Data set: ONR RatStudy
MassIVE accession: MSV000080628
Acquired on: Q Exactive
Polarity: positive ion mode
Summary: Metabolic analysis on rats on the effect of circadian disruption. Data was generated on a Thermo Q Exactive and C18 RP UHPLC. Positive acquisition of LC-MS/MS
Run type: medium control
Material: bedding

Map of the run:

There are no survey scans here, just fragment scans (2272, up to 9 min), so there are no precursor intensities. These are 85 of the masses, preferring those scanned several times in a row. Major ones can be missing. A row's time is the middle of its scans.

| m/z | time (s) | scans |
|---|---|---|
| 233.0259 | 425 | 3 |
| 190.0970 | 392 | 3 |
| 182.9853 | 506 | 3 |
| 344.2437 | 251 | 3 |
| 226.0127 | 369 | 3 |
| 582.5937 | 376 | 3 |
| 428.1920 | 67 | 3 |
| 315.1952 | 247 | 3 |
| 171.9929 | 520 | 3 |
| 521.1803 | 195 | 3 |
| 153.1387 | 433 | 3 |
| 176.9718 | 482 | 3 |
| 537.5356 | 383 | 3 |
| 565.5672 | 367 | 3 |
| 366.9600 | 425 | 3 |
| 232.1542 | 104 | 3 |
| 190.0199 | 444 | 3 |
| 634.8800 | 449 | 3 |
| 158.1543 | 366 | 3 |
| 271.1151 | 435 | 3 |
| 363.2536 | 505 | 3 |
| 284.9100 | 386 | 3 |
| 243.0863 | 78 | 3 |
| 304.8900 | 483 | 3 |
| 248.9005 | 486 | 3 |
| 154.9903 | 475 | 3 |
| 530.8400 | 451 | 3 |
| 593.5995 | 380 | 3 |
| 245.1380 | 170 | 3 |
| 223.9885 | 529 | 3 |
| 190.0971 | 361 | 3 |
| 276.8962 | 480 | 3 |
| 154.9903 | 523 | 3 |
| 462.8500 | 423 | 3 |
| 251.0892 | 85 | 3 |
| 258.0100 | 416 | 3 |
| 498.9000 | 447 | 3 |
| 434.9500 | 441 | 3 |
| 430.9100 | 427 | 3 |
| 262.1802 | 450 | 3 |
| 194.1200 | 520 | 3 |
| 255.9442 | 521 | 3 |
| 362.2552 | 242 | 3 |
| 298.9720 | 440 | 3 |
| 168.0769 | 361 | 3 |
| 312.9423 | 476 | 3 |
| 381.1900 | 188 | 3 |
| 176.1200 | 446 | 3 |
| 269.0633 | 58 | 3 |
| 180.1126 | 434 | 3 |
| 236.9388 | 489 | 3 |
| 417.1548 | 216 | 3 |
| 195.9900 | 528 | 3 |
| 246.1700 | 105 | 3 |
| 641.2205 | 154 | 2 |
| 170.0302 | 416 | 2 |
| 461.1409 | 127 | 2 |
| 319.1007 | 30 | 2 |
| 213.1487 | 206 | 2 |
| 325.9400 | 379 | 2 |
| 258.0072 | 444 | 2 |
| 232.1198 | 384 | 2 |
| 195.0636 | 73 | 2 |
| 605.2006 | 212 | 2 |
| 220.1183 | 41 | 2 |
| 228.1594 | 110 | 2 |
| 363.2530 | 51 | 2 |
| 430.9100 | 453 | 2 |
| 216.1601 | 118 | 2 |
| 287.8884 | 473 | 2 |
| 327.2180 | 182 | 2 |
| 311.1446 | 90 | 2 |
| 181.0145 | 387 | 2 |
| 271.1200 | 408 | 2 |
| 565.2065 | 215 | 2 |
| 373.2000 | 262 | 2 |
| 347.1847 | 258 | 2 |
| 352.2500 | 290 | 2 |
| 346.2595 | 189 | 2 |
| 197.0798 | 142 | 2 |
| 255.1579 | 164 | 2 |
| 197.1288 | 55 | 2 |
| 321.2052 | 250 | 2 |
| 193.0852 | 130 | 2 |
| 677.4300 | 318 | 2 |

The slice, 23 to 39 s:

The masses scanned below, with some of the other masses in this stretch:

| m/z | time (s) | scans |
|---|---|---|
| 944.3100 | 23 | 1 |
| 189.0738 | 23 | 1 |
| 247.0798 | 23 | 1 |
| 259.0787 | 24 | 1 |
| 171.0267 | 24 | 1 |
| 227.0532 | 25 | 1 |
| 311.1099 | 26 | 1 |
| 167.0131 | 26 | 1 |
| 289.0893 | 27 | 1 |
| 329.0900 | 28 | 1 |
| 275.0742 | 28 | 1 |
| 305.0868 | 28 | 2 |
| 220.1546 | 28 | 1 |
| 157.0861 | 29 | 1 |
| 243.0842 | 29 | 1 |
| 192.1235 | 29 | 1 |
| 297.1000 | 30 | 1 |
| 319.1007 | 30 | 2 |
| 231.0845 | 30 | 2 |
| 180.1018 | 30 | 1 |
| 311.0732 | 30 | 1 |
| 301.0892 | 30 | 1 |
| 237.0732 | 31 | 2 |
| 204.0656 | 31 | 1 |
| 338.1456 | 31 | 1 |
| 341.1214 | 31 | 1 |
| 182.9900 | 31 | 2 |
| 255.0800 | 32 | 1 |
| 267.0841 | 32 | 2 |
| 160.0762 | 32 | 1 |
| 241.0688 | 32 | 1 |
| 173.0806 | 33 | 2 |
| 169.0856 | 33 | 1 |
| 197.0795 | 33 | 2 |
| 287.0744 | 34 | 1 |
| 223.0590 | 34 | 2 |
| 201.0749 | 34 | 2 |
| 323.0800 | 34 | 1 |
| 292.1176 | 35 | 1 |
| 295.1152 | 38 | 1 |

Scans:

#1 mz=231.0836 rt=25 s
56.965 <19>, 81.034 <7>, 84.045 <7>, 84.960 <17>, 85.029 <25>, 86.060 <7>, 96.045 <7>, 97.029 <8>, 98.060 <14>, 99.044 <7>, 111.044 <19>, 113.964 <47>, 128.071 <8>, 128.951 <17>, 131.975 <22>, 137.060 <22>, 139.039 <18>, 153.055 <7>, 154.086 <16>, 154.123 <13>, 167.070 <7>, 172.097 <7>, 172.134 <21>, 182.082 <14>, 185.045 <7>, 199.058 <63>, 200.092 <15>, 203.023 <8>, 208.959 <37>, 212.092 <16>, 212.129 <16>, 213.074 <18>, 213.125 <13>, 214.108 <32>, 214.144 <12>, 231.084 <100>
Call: Tentative composition C8H16NaO6+. The call may need more than this one scan.

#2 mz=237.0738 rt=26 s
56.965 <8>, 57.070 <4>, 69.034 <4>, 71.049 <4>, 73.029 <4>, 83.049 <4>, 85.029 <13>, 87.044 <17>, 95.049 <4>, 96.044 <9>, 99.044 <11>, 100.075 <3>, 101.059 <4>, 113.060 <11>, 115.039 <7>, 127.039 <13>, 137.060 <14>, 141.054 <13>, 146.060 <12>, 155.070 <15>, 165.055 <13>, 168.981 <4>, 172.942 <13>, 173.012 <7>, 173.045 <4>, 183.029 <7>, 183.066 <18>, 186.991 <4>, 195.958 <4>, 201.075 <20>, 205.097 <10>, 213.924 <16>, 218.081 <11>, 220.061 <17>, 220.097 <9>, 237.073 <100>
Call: Low-mass fragments fit 115.039 C5H7O3+, 87.044 C4H7O2+, 85.029 C4H5O2+, 73.029 C3H5O2+, 57.070 C4H9+.

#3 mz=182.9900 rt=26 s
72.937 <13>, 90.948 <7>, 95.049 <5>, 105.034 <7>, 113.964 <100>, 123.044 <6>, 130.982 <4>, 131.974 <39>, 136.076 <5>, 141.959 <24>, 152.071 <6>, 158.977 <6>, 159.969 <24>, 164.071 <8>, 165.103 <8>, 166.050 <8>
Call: Reads as inorganic or metal-containing ion. Confidence 0.80.

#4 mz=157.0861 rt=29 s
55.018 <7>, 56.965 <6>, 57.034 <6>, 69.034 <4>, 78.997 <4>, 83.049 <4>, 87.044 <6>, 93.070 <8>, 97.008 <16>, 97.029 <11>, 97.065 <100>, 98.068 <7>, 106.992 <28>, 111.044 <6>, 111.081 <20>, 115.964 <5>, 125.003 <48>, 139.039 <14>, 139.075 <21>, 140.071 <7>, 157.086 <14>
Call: Likely formula C8H12O3 ([M+H]+, ion C8H13O3+). Confidence 0.74.
Annotated peaks:
  m/z 55.018 C3H3O+ (loss of C5H10O2)
  m/z 57.034 C3H5O+ (loss of C5H8O2)
  m/z 69.034 C4H5O+ (loss of C4H8O2)
  m/z 83.049 C5H7O+ (loss of C3H6O2)
  m/z 87.044 C4H7O2+ (loss of C4H6O)
  m/z 93.070 C7H9+ (loss of CH2O2 + H2O)
  m/z 97.029 C5H5O2+ (loss of C3H8O)
  m/z 97.065 C6H9O+ (loss of C2H4O2)
  m/z 111.044 C6H7O2+ (loss of C2H6O)
  m/z 111.081 C7H11O+ (loss of CH2O2)
  m/z 139.075 C8H11O2+ (loss of H2O)
  m/z 157.086 C8H13O3+ (precursor)
Structure candidates for C8H12O3 [M+H]+, most likely first:
  0.04 6-(2-oxopropyl)oxan-2-one, CC(=O)CC1CCCC(=O)O1
  0.04 5-butanoyloxolan-2-one, CCCC(=O)C1CCC(=O)O1
  0.03 3-(3-oxobutyl)oxolan-2-one, CC(=O)CCC1CCOC1=O
  0.89 not listed

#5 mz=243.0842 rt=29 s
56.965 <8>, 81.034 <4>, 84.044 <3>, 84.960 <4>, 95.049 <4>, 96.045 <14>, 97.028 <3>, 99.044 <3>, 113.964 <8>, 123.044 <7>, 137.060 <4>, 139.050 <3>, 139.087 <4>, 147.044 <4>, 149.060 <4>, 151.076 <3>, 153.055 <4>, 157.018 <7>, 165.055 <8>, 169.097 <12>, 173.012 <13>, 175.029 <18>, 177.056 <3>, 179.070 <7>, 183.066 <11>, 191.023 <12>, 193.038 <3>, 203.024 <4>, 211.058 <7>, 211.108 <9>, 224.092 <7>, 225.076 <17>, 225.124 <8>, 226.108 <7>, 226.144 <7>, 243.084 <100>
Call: Losses from the precursor: CH4O to 211.058. Low-mass fragments fit 139.050 C6H7N2O2+, 84.044 C4H6NO+.

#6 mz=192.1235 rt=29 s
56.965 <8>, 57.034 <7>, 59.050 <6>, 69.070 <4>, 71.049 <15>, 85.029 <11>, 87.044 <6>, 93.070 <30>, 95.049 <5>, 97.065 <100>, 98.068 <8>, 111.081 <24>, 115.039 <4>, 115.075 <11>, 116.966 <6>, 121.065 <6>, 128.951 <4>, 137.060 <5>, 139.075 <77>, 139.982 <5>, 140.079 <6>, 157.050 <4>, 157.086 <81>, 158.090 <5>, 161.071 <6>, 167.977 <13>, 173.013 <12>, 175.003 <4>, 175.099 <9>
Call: Likely formula C8H14O4 ([M+NH4]+, ion C8H18NO4+). Confidence 0.94.
Annotated peaks:
  m/z 57.034 C3H5O+ (loss of C5H13NO3)
  m/z 59.050 C3H7O+ (loss of C5H11NO3)
  m/z 69.070 C5H9+ (loss of C3H9NO4)
  m/z 71.049 C4H7O+ (loss of C4H11NO3)
  m/z 85.029 C4H5O2+
  m/z 87.044 C4H7O2+ (loss of C4H11NO2)
  m/z 93.070 C7H9+
  m/z 95.049 C6H7O+
  m/z 97.065 C6H9O+
  m/z 111.081 C7H11O+
  m/z 115.039 C5H7O3+
  m/z 115.075 C6H11O2+ (loss of C2H7NO2)
  m/z 121.065 C8H9O+
  m/z 139.075 C8H11O2+ (loss of 2 H2O + NH3)
  m/z 157.086 C8H13O3+ (loss of H2O + NH3)

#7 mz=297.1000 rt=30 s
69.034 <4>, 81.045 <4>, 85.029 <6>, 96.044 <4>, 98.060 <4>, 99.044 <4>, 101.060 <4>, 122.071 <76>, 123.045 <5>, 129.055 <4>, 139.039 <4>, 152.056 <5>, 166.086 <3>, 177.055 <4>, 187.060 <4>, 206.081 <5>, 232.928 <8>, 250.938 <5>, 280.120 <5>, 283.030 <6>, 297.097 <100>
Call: Low-mass fragments fit 123.045 C7H7O2+, 85.029 C4H5O2+, 81.045 C4H5N2+.

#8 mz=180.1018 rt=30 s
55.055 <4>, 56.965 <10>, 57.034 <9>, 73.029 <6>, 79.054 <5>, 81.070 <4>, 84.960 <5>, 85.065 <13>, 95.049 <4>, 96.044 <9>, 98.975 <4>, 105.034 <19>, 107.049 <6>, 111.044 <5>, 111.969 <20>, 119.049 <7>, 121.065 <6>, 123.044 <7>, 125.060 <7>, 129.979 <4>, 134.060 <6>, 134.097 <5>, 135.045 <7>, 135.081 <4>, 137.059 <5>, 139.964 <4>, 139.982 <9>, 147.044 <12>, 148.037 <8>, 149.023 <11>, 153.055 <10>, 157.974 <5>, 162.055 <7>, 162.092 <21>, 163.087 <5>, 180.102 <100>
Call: Likely formula C10H13NO2 ([M+H]+, ion C10H14NO2+). Confidence 0.97.
Annotated peaks:
  m/z 55.055 C4H7+ (loss of C6H7NO2)
  m/z 57.034 C3H5O+ (loss of C7H9NO)
  m/z 73.029 C3H5O2+ (loss of C7H9N)
  m/z 79.054 C6H7+ (loss of C4H7NO2)
  m/z 81.070 C6H9+ (loss of C4H5NO2)
  m/z 85.065 C5H9O+ (loss of C5H5NO)
  m/z 95.049 C6H7O+ (loss of C4H7NO)
  m/z 96.044 C5H6NO+ (loss of C5H8O)
  m/z 105.034 C7H5O+ (loss of C3H9NO)
  m/z 107.049 C7H7O+ (loss of C3H7NO)
  m/z 111.044 C6H7O2+ (loss of C4H7N)
  m/z 119.049 C8H7O+ (loss of C2H7NO)
  m/z 121.065 C8H9O+ (loss of C2H5NO)
  m/z 123.044 C7H7O2+ (loss of C3H7N)
  m/z 125.060 C7H9O2+ (loss of C3H5N)
  m/z 134.060 C8H8NO+ (loss of C2H6O)
  m/z 134.097 C9H12N+ (loss of CH2O2)
  m/z 135.045 C8H7O2+ (loss of C2H7N)
  m/z 135.081 C9H11O+ (loss of CH3NO)
  m/z 137.059 C8H9O2+ (loss of C2H5N)
  m/z 162.092 C10H12NO+ (loss of H2O)
  m/z 180.102 C10H14NO2+ (precursor)

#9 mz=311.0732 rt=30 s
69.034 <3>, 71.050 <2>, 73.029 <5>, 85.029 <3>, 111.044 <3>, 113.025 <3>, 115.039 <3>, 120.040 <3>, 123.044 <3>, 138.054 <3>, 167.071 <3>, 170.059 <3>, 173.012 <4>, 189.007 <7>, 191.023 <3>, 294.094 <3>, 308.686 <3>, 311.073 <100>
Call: Composition C12H16NaO8+; not identified further. This scan alone may not settle the call.

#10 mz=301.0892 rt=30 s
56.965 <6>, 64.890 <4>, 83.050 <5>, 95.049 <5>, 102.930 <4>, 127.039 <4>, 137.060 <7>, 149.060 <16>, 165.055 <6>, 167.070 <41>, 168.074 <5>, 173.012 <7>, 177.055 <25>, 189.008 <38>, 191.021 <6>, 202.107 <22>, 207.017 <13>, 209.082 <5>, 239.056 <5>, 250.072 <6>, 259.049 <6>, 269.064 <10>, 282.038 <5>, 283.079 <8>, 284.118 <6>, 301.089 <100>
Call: Losses from the precursor: H2O to 283.079, CH4O to 269.064. Low-mass fragments fit 83.050 C5H7O+.

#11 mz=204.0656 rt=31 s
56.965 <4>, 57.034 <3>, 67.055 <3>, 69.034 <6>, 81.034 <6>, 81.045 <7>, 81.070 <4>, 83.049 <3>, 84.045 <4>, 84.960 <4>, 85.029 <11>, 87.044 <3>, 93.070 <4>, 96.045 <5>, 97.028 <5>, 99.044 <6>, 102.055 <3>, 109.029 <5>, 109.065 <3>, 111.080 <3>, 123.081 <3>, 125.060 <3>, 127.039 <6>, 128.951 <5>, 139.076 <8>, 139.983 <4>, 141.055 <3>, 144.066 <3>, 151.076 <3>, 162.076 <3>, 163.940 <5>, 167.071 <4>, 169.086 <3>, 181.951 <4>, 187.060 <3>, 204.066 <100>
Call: Low-mass fragments fit 109.029 C6H5O2+, 93.070 C7H9+, 85.029 C4H5O2+, 84.045 C4H6NO+, 81.045 C4H5N2+, 81.034 C5H5O+, 69.034 C4H5O+, 67.055 C5H7+, 57.034 C3H5O+.

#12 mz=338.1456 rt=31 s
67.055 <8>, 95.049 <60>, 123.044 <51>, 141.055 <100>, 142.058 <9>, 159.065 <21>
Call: Likely formula C13H20O9 ([M+NH4]+, ion C13H24NO9+). Confidence 0.99.
Annotated peaks:
  m/z 67.055 C5H7+
  m/z 95.049 C6H7O+
  m/z 123.044 C7H7O2+
  m/z 141.055 C7H9O3+ (loss of C6H15NO6)
  m/z 159.065 C7H11O4+ (loss of C6H13NO5)

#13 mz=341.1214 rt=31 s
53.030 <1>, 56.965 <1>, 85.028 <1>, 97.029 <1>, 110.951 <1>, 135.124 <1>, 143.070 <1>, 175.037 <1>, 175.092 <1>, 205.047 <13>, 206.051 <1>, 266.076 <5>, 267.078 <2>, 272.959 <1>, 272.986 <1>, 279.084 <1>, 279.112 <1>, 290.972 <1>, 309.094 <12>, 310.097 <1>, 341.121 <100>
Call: Likely formula C14H22O8 ([M+Na]+, ion C14H22NaO8+). Confidence 0.97.
Annotated peaks:
  m/z 85.028 C4H5O2+
  m/z 97.029 C5H5O2+
  m/z 143.070 C7H11O3+ (loss of C7H11NaO5)
  m/z 175.037 C8H8NaO3+ (loss of C6H14O5)
  m/z 205.047 C9H10NaO4+ (loss of C5H12O4)
  m/z 266.076 C11H15NaO6+•
  m/z 279.084 C12H16NaO6+ (loss of C2H6O2)
  m/z 309.094 C13H18NaO7+ (loss of CH4O)
  m/z 341.121 C14H22NaO8+ (precursor)

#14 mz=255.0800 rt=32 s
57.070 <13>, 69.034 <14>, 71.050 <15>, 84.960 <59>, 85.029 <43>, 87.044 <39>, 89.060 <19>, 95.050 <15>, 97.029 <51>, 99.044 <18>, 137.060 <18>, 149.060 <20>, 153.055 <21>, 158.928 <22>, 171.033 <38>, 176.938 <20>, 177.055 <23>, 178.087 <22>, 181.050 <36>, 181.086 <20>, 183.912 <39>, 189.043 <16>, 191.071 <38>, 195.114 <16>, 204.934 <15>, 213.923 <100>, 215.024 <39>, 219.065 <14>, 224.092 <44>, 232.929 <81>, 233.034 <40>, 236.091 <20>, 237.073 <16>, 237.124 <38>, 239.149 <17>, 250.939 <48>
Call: Low-mass fragments fit 95.050 C6H7O+, 89.060 C4H9O2+, 87.044 C4H7O2+, 85.029 C4H5O2+, 71.050 C4H7O+, 69.034 C4H5O+, 57.070 C4H9+.

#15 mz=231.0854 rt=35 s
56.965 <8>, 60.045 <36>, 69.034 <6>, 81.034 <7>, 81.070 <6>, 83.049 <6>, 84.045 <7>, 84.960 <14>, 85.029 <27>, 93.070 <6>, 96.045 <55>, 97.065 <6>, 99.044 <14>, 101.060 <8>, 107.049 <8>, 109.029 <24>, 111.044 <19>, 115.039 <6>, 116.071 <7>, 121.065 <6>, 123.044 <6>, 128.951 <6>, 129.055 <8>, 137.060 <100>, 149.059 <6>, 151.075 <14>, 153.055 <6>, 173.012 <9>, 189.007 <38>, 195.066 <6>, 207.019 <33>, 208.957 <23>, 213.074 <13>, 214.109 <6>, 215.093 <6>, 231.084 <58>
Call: Losses from the precursor: H2O to 213.074, C5H8O4 to 99.044, C6H10O4 to 85.029. Low-mass fragments fit 129.055 C6H9O3+, 121.065 C8H9O+, 115.039 C5H7O3+, 101.060 C5H9O2+, 93.070 C7H9+, 85.029 C4H5O2+, 84.045 C4H6NO+, 81.070 C6H9+, 69.034 C4H5O+, 60.045 C2H6NO+.

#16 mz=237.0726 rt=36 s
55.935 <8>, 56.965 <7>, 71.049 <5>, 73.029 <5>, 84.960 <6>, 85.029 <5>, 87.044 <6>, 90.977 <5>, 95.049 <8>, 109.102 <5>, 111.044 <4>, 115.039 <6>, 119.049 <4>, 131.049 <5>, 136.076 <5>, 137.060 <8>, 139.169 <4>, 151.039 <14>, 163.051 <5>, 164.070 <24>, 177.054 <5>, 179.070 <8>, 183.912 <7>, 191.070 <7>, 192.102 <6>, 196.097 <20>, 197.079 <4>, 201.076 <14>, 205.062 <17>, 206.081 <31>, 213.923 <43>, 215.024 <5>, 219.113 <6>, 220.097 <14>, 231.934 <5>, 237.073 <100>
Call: Tentative composition C10H14NaO5+. Another ion of the same compound would help confirm this.

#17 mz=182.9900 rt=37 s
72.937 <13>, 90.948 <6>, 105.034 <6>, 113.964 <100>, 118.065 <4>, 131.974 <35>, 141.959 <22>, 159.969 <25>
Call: Reads as inorganic or metal-containing ion. Confidence 0.80.

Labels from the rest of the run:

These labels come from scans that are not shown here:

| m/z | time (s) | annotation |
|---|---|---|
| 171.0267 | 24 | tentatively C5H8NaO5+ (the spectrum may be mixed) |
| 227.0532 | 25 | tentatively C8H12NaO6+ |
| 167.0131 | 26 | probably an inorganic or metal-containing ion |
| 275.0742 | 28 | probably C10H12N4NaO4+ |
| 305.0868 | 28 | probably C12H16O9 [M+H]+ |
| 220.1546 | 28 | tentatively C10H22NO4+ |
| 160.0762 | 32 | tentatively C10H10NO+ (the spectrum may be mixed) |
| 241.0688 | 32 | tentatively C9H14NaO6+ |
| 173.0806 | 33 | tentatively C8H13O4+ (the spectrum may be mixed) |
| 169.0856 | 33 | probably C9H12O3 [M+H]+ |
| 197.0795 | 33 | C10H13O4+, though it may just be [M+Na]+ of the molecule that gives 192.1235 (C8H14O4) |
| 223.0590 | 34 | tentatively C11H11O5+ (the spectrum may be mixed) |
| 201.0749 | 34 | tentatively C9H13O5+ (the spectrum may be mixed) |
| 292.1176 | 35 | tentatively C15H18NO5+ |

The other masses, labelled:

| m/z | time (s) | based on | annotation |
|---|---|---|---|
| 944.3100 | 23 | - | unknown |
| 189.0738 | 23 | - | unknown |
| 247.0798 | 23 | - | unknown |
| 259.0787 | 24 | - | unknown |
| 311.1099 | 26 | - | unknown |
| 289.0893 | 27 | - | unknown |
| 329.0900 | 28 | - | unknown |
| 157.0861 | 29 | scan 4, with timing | probably [M+H-H2O]+ of the molecule that gives 192.1235 (C8H14O4) |
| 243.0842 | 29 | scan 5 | unknown |
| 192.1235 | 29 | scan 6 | probably C8H14O4 [M+NH4]+ |
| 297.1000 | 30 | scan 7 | unknown |
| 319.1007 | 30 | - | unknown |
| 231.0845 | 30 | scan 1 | tentatively C8H16NaO6+ |
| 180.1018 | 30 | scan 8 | probably C10H13NO2 [M+H]+ |
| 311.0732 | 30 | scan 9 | probably C12H16NaO8+ |
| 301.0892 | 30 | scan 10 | unknown |
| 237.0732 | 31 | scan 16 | tentatively C10H14NaO5+ |
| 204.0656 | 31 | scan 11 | unknown |
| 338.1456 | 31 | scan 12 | probably C13H20O9 [M+NH4]+ |
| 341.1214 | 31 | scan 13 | probably C14H22O8 [M+Na]+ |
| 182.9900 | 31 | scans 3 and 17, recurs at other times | probably an inorganic or metal-containing ion (perhaps background, or a peak's tail) |
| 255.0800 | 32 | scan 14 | unknown |
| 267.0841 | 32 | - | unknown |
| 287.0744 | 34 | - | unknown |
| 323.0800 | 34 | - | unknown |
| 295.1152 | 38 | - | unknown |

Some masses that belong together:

- At 29 s, 2 masses probably come from one molecule, C8H14O4: 192.1235 [M+NH4]+ and 157.0861 [M+H-H2O]+.